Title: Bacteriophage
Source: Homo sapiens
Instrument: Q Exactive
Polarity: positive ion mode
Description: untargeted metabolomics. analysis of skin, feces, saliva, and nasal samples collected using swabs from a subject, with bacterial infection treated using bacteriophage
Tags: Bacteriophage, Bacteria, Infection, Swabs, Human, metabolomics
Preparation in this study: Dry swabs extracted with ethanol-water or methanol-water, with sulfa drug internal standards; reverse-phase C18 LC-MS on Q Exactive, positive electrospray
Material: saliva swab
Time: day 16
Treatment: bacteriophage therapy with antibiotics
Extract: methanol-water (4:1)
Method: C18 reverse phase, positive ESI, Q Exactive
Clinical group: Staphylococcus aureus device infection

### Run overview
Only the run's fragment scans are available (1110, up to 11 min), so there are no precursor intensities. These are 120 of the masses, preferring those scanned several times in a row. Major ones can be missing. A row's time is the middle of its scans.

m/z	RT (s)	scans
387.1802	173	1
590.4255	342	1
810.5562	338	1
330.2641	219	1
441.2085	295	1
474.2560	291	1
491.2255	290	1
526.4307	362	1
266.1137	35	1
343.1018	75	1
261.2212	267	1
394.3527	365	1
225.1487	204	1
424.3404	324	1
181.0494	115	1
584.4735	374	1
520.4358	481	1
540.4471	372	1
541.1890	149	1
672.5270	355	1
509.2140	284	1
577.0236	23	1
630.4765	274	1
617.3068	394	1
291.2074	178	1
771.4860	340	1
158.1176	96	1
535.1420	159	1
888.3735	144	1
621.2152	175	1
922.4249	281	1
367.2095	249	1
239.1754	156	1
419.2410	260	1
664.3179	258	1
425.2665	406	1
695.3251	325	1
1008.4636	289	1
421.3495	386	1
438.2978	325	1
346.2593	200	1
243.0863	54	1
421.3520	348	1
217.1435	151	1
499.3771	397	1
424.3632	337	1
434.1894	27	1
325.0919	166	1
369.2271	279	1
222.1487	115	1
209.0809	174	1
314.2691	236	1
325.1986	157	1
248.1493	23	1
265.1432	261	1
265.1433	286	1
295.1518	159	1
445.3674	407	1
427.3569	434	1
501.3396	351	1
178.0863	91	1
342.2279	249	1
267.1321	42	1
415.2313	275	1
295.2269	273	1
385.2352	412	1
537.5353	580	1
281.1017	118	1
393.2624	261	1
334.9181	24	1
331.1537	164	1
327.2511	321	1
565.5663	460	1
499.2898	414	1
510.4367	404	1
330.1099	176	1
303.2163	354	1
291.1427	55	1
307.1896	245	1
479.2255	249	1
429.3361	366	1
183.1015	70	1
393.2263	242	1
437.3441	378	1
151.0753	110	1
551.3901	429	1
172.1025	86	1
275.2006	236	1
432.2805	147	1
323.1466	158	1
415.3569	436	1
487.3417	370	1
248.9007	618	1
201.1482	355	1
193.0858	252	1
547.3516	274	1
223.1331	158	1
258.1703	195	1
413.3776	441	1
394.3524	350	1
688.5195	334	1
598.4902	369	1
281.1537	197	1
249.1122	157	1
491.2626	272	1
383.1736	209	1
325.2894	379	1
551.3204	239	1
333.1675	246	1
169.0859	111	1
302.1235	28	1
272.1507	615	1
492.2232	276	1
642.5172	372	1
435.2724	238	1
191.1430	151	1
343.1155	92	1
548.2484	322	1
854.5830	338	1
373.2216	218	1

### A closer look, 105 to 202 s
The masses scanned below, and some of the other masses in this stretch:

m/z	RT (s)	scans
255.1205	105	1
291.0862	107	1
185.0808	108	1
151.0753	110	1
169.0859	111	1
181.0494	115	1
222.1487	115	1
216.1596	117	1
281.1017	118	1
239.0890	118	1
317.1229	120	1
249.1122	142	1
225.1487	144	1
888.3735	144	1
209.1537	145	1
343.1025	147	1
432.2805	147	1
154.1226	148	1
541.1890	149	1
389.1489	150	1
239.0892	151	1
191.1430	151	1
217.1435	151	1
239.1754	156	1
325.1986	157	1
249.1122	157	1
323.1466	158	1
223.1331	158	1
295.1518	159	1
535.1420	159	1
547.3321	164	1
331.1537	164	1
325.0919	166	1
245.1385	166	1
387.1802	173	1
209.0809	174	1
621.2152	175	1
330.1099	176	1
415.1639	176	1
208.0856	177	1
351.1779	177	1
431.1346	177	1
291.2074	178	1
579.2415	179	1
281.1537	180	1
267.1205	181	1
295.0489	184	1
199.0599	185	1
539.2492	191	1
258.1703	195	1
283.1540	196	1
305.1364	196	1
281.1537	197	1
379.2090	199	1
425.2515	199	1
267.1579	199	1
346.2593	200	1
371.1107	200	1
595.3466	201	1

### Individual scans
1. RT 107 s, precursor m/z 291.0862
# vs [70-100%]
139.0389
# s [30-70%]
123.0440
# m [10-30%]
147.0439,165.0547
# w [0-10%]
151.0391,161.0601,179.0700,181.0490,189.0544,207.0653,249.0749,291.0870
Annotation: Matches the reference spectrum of epicatechin. Formula C15H14O6, ion [M+H]+, structure Oc1ccc(C2Oc3cc(O)cc(O)c3CC2O)cc1O. The isomer 3`,4,4`,5,7-Pentahydroxyflavan (Oc1cc(O)c2c(c1)OC(c1ccc(O)c(O)c1)CC2O) fits about as well. (Phenylpropanoids and polyketides > Flavonoids).
Assigned peaks:
- m/z 123.0440 C7H7O2+
- m/z 139.0389 C7H7O3+
- m/z 147.0439 C9H7O2+
- m/z 151.0391 C8H7O3+
- m/z 161.0601 C10H9O2+
- m/z 165.0547 C9H9O3+
- m/z 179.0700 C10H11O3+
- m/z 181.0490 C9H9O4+
- m/z 189.0544 C11H9O3+
- m/z 207.0653 C11H11O4+
- m/z 249.0749 C13H13O5+
- m/z 291.0870 C15H15O6+ precursor

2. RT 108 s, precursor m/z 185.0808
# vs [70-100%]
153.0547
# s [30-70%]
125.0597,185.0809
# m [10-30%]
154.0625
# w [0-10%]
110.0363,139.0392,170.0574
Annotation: [M+H]+, C9H12O4, COc1cc(O)cc(OC)c1OC, 3,4,5-Trimethoxyphenol [level 2]. Belongs to Phenols.
Assigned peaks:
- m/z 125.0597 C7H9O2+
- m/z 139.0392 C7H7O3+
- m/z 153.0547 C8H9O3+
- m/z 154.0625 C8H10O3+•
- m/z 185.0809 C9H13O4+ precursor

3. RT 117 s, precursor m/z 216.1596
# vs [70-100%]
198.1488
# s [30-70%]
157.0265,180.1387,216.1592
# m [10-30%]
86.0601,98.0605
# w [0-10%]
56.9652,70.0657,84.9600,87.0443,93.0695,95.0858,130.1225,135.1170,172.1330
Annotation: C11H22NO3+; most likely C11H21NO3 as [M+H]+. No structure assigned. Estimated probability 0.85. Likely class: Carboxylic acids and derivatives. This scan alone may not settle the call.
Assigned peaks:
- m/z 70.0657 C4H8N+
- m/z 86.0601 C4H8NO+
- m/z 87.0443 C4H7O2+
- m/z 93.0695 C7H9+
- m/z 95.0858 C7H11+
- m/z 98.0605 C5H8NO+
- m/z 130.1225 C7H16NO+
- m/z 135.1170 C10H15+
- m/z 172.1330 C9H18NO2+
- m/z 180.1387 C11H18NO+
- m/z 198.1488 C11H20NO2+
- m/z 216.1592 C11H22NO3+ precursor

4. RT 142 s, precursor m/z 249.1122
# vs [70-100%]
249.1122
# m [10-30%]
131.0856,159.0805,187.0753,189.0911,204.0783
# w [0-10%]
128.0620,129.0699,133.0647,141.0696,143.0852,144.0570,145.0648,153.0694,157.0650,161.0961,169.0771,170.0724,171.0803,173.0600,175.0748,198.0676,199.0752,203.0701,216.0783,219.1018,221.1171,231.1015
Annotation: The ion is C14H17O4+. Estimated probability 1.00.
Assigned peaks:
- m/z 129.0699 C10H9+
- m/z 131.0856 C10H11+
- m/z 133.0647 C9H9O+
- m/z 141.0696 C11H9+
- m/z 143.0852 C11H11+
- m/z 144.0570 C10H8O+•
- m/z 145.0648 C10H9O+
- m/z 153.0694 C12H9+
- m/z 157.0650 C11H9O+
- m/z 159.0805 C11H11O+
- m/z 161.0961 C11H13O+
- m/z 170.0724 C12H10O+•
- m/z 171.0803 C12H11O+
- m/z 173.0600 C11H9O2+
- m/z 175.0748 C11H11O2+
- m/z 187.0753 C12H11O2+
- m/z 189.0911 C12H13O2+
- m/z 199.0752 C13H11O2+
- m/z 203.0701 C12H11O3+
- m/z 204.0783 C12H12O3+•
- m/z 216.0783 C13H12O3+•
- m/z 219.1018 C13H15O3+
- m/z 221.1171 C13H17O3+
- m/z 231.1015 C14H15O3+
- m/z 249.1122 C14H17O4+ precursor

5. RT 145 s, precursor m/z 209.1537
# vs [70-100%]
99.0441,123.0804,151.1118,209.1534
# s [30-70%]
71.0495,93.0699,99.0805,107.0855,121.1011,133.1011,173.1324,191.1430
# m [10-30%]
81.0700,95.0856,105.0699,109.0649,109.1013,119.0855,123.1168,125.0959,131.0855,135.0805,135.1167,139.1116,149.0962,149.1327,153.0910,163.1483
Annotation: C13H21O2+; most likely C13H20O2 as [M+H]+. No structure assigned. Estimated probability 0.79.
Structure candidates for C13H20O2 [M+H]+, most likely first:
- CC(=O)C=CC12OC1(C)CCCC2(C)C: 0.16
- 3,5,5-trimethyl-4-(3-oxobutyl)cyclohex-2-en-1-one, CC(=O)CCC1C(C)=CC(=O)CC1(C)C: 0.09
- something else: 0.75
Assigned peaks:
- m/z 71.0495 C4H7O+
- m/z 81.0700 C6H9+
- m/z 93.0699 C7H9+
- m/z 95.0856 C7H11+
- m/z 99.0441 C5H7O2+
- m/z 99.0805 C6H11O+
- m/z 105.0699 C8H9+
- m/z 107.0855 C8H11+
- m/z 109.0649 C7H9O+
- m/z 109.1013 C8H13+
- m/z 119.0855 C9H11+
- m/z 121.1011 C9H13+
- m/z 123.0804 C8H11O+
- m/z 123.1168 C9H15+
- m/z 125.0959 C8H13O+
- m/z 131.0855 C10H11+
- m/z 133.1011 C10H13+
- m/z 135.0805 C9H11O+
- m/z 135.1167 C10H15+
- m/z 139.1116 C9H15O+
- m/z 149.0962 C10H13O+
- m/z 149.1327 C11H17+
- m/z 151.1118 C10H15O+
- m/z 153.0910 C9H13O2+
- m/z 163.1483 C12H19+
- m/z 173.1324 C13H17+
- m/z 191.1430 C13H19O+
- m/z 209.1534 C13H21O2+ precursor

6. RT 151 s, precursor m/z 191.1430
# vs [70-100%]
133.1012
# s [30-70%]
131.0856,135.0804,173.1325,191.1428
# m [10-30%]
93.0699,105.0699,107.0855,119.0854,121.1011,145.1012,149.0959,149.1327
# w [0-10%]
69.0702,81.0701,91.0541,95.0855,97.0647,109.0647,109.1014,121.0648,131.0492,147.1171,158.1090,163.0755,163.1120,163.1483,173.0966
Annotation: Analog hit: Dihydrojasmonic Acid | CCCCCC1C(=O)CCC1CC(=O)O | [M+H-2H2O]+ | delta +14.0157 | +CH2. That gives C13H19O+. Likely change: one more CH2 (methylated form or homolog). The formula is firmer than the structure.
Assigned peaks:
- m/z 69.0702 C5H9+
- m/z 81.0701 C6H9+
- m/z 91.0541 C7H7+
- m/z 93.0699 C7H9+
- m/z 95.0855 C7H11+
- m/z 97.0647 C6H9O+
- m/z 105.0699 C8H9+
- m/z 107.0855 C8H11+
- m/z 109.0647 C7H9O+
- m/z 109.1014 C8H13+
- m/z 119.0854 C9H11+
- m/z 121.0648 C8H9O+
- m/z 121.1011 C9H13+
- m/z 131.0856 C10H11+
- m/z 133.1012 C10H13+
- m/z 135.0804 C9H11O+
- m/z 145.1012 C11H13+
- m/z 147.1171 C11H15+
- m/z 149.0959 C10H13O+
- m/z 149.1327 C11H17+
- m/z 163.1120 C11H15O+
- m/z 163.1483 C12H19+
- m/z 173.1325 C13H17+
- m/z 191.1428 C13H19O+ precursor

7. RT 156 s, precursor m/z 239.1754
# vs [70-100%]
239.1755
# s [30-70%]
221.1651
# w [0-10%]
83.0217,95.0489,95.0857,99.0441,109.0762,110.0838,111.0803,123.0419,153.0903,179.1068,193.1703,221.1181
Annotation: The ion is C13H23N2O2+. Estimated probability 0.99.
Assigned peaks:
- m/z 193.1703 C12H21N2+
- m/z 221.1651 C13H21N2O+
- m/z 239.1755 C13H23N2O2+ precursor

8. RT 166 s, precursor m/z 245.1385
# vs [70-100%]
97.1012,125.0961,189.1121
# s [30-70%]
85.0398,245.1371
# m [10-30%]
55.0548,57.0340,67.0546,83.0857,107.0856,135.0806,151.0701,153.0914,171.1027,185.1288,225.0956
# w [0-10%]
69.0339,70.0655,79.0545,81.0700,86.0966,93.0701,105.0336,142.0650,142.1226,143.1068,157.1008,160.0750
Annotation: Level 3: related to the [M+H]+ ion of Diethyl 2-methyl-3-oxosuccinate, CCOC(=O)C(=O)C(C)C(=O)OCC, with +C3H6 (+42.0470 Da). That gives C12H20O5 ([M+H]+). The formula is firmer than the structure.
Assigned peaks:
- m/z 55.0548 C4H7+
- m/z 57.0340 C3H5O+
- m/z 67.0546 C5H7+
- m/z 69.0339 C4H5O+
- m/z 79.0545 C6H7+
- m/z 81.0700 C6H9+
- m/z 83.0857 C6H11+
- m/z 93.0701 C7H9+
- m/z 97.1012 C7H13+
- m/z 107.0856 C8H11+
- m/z 125.0961 C8H13O+
- m/z 135.0806 C9H11O+
- m/z 153.0914 C9H13O2+
- m/z 189.1121 C9H17O4+
- m/z 245.1371 C12H21O5+ precursor

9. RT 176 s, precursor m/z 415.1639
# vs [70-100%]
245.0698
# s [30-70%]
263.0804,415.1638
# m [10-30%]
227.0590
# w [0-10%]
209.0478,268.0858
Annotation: No confident match or formula.

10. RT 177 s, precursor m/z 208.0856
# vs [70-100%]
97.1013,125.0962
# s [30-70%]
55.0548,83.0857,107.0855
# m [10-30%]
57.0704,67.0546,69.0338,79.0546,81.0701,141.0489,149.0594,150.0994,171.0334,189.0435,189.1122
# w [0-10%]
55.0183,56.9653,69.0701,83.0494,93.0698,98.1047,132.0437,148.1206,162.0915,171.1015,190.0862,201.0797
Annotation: By mass alone: 83.0494 C5H7O+, 79.0546 C6H7+, 69.0701 C5H9+, 69.0338 C4H5O+, 67.0546 C5H7+, 57.0704 C4H9+, 55.0548 C4H7+, 55.0183 C3H3O+.

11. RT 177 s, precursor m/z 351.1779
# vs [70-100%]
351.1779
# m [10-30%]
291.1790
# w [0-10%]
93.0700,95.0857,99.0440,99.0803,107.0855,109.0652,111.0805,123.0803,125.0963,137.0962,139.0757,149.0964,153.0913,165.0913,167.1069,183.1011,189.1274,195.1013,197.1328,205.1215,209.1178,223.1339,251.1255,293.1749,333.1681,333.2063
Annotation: C17H28NaO6+; most likely C17H28O6 as [M+Na]+. No structure assigned. Estimated probability 0.87.
Assigned peaks:
- m/z 93.0700 C7H9+
- m/z 95.0857 C7H11+
- m/z 99.0440 C5H7O2+
- m/z 99.0803 C6H11O+
- m/z 107.0855 C8H11+
- m/z 109.0652 C7H9O+
- m/z 111.0805 C7H11O+
- m/z 123.0803 C8H11O+
- m/z 125.0963 C8H13O+
- m/z 137.0962 C9H13O+
- m/z 139.0757 C8H11O2+
- m/z 149.0964 C10H13O+
- m/z 153.0913 C9H13O2+
- m/z 165.0913 C10H13O2+
- m/z 167.1069 C10H15O2+
- m/z 183.1011 C10H15O3+
- m/z 189.1274 C13H17O+
- m/z 195.1013 C11H15O3+
- m/z 197.1328 C15H17+
- m/z 205.1215 C13H17O2+
- m/z 209.1178 C12H17O3+
- m/z 223.1339 C13H19O3+
- m/z 251.1255 C12H20NaO4+
- m/z 293.1749 C17H25O4+
- m/z 333.1681 C17H26NaO5+
- m/z 351.1779 C17H28NaO6+ precursor

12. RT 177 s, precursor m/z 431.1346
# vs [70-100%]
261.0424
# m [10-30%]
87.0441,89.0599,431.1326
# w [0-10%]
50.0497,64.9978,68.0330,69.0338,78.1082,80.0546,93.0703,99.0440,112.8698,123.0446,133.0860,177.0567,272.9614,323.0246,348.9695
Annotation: Tentative composition C22H23O9+. This scan alone may not settle the call. Much of the strong signal is not assigned to this ion.

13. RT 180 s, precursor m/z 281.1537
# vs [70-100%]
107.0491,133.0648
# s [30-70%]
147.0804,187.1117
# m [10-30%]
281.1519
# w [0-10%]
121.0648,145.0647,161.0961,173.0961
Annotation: The ion is C19H21O2+. Estimated probability 0.98.
Assigned peaks:
- m/z 107.0491 C7H7O+
- m/z 121.0648 C8H9O+
- m/z 133.0648 C9H9O+
- m/z 145.0647 C10H9O+
- m/z 147.0804 C10H11O+
- m/z 161.0961 C11H13O+
- m/z 187.1117 C13H15O+
- m/z 281.1519 C19H21O2+ precursor

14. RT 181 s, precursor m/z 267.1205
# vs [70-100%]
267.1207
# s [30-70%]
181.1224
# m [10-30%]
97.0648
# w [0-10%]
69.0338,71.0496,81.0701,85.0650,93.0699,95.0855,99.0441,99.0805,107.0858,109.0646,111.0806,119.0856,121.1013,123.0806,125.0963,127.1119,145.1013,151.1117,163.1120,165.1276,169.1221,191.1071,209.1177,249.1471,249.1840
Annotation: The ion is C12H20NaO5+. Another ion of the same compound would help confirm this. Estimated probability 0.96.
Assigned peaks:
- m/z 69.0338 C4H5O+
- m/z 71.0496 C4H7O+
- m/z 81.0701 C6H9+
- m/z 85.0650 C5H9O+
- m/z 93.0699 C7H9+
- m/z 95.0855 C7H11+
- m/z 97.0648 C6H9O+
- m/z 99.0441 C5H7O2+
- m/z 99.0805 C6H11O+
- m/z 107.0858 C8H11+
- m/z 109.0646 C7H9O+
- m/z 111.0806 C7H11O+
- m/z 119.0856 C9H11+
- m/z 121.1013 C9H13+
- m/z 123.0806 C8H11O+
- m/z 125.0963 C8H13O+
- m/z 127.1119 C8H15O+
- m/z 145.1013 C11H13+
- m/z 151.1117 C10H15O+
- m/z 163.1120 C11H15O+
- m/z 165.1276 C11H17O+
- m/z 169.1221 C10H17O2+
- m/z 181.1224 C11H17O2+
- m/z 191.1071 C12H15O2+
- m/z 209.1177 C12H17O3+
- m/z 267.1207 C12H20NaO5+ precursor

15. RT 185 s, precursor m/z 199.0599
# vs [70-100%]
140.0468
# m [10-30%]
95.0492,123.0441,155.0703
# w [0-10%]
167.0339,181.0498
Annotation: Syringic acid, C9H10O5, [M+H]+, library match (level 2). SMILES COc1cc(C(=O)O)cc(OC)c1O. Class: Benzene and substituted derivatives.
Assigned peaks:
- m/z 95.0492 C6H7O+
- m/z 123.0441 C7H7O2+
- m/z 140.0468 C7H8O3+•
- m/z 155.0703 C8H11O3+
- m/z 167.0339 C8H7O4+
- m/z 181.0498 C9H9O4+

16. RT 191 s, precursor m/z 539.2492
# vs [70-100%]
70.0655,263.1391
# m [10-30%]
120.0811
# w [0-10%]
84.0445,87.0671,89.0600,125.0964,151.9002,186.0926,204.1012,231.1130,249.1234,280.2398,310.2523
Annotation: The ion is C28H35N4O7+. Estimated probability 0.99. Likely class: Polypeptides.
Assigned peaks:
- m/z 70.0655 C4H8N+
- m/z 120.0811 C8H10N+
- m/z 231.1130 C13H15N2O2+
- m/z 249.1234 C13H17N2O3+
- m/z 263.1391 C14H19N2O3+

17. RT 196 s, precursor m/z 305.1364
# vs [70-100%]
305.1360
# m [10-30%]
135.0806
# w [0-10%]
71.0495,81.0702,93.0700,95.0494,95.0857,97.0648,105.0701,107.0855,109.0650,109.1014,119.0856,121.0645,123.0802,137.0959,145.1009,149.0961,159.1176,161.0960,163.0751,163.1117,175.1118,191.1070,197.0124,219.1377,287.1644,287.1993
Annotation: C15H22NaO5+; most likely C15H22O5 as [M+Na]+. No structure assigned. Estimated probability 0.93.
Structure candidates for C15H22O5 [M+Na]+, most likely first:
- artemisinin, CC1CCC2C(C)C(=O)OC3OC4(C)CCC1C32OO4: 0.08
- Scirpentriol, CC1=CC2OC3C(O)C(O)C(C)(C2(CO)CC1)C31CO1: 0.03
- CC(C=CC1(O)C2(C)COC1(C)CC(O)C2)=CC(=O)O: 0.03
- something else: 0.86
Assigned peaks:
- m/z 71.0495 C4H7O+
- m/z 81.0702 C6H9+
- m/z 93.0700 C7H9+
- m/z 95.0494 C6H7O+
- m/z 95.0857 C7H11+
- m/z 97.0648 C6H9O+
- m/z 105.0701 C8H9+
- m/z 107.0855 C8H11+
- m/z 109.0650 C7H9O+
- m/z 109.1014 C8H13+
- m/z 119.0856 C9H11+
- m/z 121.0645 C8H9O+
- m/z 123.0802 C8H11O+
- m/z 135.0806 C9H11O+
- m/z 137.0959 C9H13O+
- m/z 145.1009 C11H13+
- m/z 149.0961 C10H13O+
- m/z 159.1176 C12H15+
- m/z 161.0960 C11H13O+
- m/z 163.0751 C10H11O2+
- m/z 163.1117 C11H15O+
- m/z 175.1118 C12H15O+
- m/z 191.1070 C12H15O2+
- m/z 219.1377 C14H19O2+
- m/z 305.1360 C15H22NaO5+ precursor

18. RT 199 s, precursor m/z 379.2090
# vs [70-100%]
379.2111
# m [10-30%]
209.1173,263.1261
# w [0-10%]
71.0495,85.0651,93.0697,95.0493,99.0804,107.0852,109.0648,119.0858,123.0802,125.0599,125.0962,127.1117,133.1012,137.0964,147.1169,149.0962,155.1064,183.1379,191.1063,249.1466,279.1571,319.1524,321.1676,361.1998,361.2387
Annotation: Tentative composition C19H32NaO6+. Another ion of the same compound would help confirm this. Estimated probability 0.67.
Assigned peaks:
- m/z 71.0495 C4H7O+
- m/z 85.0651 C5H9O+
- m/z 93.0697 C7H9+
- m/z 95.0493 C6H7O+
- m/z 99.0804 C6H11O+
- m/z 107.0852 C8H11+
- m/z 109.0648 C7H9O+
- m/z 119.0858 C9H11+
- m/z 123.0802 C8H11O+
- m/z 125.0599 C7H9O2+
- m/z 125.0962 C8H13O+
- m/z 127.1117 C8H15O+
- m/z 133.1012 C10H13+
- m/z 137.0964 C9H13O+
- m/z 147.1169 C11H15+
- m/z 149.0962 C10H13O+
- m/z 155.1064 C9H15O2+
- m/z 183.1379 C11H19O2+
- m/z 191.1063 C12H15O2+
- m/z 209.1173 C12H17O3+
- m/z 249.1466 C13H22NaO3+
- m/z 263.1261 C13H20NaO4+
- m/z 279.1571 C14H24NaO4+
- m/z 319.1524 C16H24NaO5+
- m/z 321.1676 C16H26NaO5+
- m/z 361.1998 C19H30NaO5+
- m/z 379.2111 C19H32NaO6+ precursor

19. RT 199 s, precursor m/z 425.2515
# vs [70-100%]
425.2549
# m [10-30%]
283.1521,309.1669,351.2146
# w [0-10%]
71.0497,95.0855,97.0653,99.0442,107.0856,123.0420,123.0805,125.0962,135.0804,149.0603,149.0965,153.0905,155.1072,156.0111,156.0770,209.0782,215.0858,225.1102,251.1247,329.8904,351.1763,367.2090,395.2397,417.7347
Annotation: By mass alone: 156.0770 C6H10N3O2+, 155.1072 C9H15O2+, 149.0965 C10H13O+, 135.0804 C9H11O+, 125.0962 C8H13O+, 123.0805 C8H11O+, 107.0856 C8H11+, 99.0442 C5H7O2+, 97.0653 C6H9O+, 95.0855 C7H11+, 71.0497 C4H7O+. Formula candidates: C21H38NaO7+, score 0.09.

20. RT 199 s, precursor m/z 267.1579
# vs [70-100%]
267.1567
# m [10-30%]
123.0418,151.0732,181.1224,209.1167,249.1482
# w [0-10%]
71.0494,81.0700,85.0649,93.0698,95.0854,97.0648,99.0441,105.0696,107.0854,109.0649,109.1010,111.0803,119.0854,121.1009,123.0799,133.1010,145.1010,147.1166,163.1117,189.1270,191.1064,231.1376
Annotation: Neutral losses: H2O to 249.1482, 2 H2O to 231.1376, C6H10O4 to 121.1009. By mass alone: 163.1117 C11H15O+, 147.1166 C11H15+, 145.1010 C11H13+, 133.1010 C10H13+, 121.1009 C9H13+, 119.0854 C9H11+, 111.0803 C7H11O+, 109.1010 C8H13+, 109.0649 C7H9O+, 107.0854 C8H11+, 105.0696 C8H9+, 99.0441 C5H7O2+, 97.0648 C6H9O+, 95.0854 C7H11+, 93.0698 C7H9+, 85.0649 C5H9O+, 81.0700 C6H9+, 71.0494 C4H7O+.

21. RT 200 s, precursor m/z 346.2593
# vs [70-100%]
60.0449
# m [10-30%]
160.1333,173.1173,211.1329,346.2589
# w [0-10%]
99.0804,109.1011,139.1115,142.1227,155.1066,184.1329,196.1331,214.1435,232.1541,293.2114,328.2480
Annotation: Tentative composition C18H36NO5+. This scan alone may not settle the call. Estimated probability 0.60.
Assigned peaks:
- m/z 99.0804 C6H11O+
- m/z 160.1333 C8H18NO2+
- m/z 173.1173 C9H17O3+
- m/z 214.1435 C11H20NO3+
- m/z 232.1541 C11H22NO4+
- m/z 346.2589 C18H36NO5+ precursor

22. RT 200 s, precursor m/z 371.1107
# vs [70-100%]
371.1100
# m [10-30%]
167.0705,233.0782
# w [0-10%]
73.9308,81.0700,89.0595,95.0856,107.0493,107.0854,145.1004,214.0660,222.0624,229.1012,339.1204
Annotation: Tentative composition C18H20NaO7+. This scan alone may not settle the call. Estimated probability 0.75.
Assigned peaks:
- m/z 81.0700 C6H9+
- m/z 89.0595 C4H9O2+
- m/z 95.0856 C7H11+
- m/z 107.0493 C7H7O+
- m/z 107.0854 C8H11+
- m/z 145.1004 C11H13+
- m/z 167.0705 C9H11O3+
- m/z 233.0782 C11H14NaO4+
- m/z 371.1100 C18H20NaO7+ precursor

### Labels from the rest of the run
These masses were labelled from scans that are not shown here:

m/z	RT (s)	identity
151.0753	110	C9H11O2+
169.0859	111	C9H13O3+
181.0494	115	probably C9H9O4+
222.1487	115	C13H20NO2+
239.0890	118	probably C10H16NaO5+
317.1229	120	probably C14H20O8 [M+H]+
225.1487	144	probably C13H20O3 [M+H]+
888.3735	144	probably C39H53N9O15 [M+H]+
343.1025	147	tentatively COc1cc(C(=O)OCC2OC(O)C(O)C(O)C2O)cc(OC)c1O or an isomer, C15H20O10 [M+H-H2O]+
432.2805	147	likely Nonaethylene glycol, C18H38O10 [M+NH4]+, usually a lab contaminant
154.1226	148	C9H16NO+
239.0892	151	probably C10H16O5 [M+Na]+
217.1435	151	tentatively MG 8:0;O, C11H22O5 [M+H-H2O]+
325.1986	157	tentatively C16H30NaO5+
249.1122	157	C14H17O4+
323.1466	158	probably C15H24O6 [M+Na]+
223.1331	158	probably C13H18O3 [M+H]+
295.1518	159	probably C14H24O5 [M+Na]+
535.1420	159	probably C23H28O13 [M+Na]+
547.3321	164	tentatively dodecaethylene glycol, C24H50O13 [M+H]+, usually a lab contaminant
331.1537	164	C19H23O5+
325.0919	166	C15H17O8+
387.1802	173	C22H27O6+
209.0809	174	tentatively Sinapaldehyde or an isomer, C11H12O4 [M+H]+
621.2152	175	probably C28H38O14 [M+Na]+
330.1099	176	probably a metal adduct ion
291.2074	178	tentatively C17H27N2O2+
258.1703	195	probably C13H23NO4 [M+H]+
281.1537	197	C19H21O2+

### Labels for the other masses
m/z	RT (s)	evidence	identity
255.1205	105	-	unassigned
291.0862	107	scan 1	putatively epicatechin or an isomer, C15H14O6 [M+H]+
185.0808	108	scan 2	putatively 3,4,5-Trimethoxyphenol, C9H12O4 [M+H]+
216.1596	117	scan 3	probably C11H21NO3 [M+H]+
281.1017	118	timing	probably [M+H-2H2O]+ of the molecule that gives 317.1229 (C14H20O8)
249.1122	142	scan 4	C14H17O4+
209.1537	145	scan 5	probably C13H20O2 [M+H]+
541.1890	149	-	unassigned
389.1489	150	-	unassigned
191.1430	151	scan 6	C13H19O+
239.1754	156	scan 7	C13H23N2O2+
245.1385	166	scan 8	probably C12H20O5 [M+H]+
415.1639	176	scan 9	unassigned
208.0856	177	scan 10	unassigned
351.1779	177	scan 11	probably C17H28O6 [M+Na]+
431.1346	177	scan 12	tentatively C22H23O9+ (the spectrum may be mixed)
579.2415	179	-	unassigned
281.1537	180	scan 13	C19H21O2+
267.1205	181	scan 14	probably C12H20NaO5+
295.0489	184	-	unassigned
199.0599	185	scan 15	putatively Syringic acid, C9H10O5 [M+H]+
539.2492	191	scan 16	C28H35N4O7+
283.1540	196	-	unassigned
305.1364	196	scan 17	probably C15H22O5 [M+Na]+
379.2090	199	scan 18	tentatively C19H32NaO6+
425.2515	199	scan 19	unassigned
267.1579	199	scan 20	unassigned
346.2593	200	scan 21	tentatively C18H36NO5+
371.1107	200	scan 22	tentatively C18H20NaO7+
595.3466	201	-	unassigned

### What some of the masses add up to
- At 120 s, 2 masses probably come from one molecule, C14H20O8: 317.1229 [M+H]+ and 281.1017 [M+H-2H2O]+.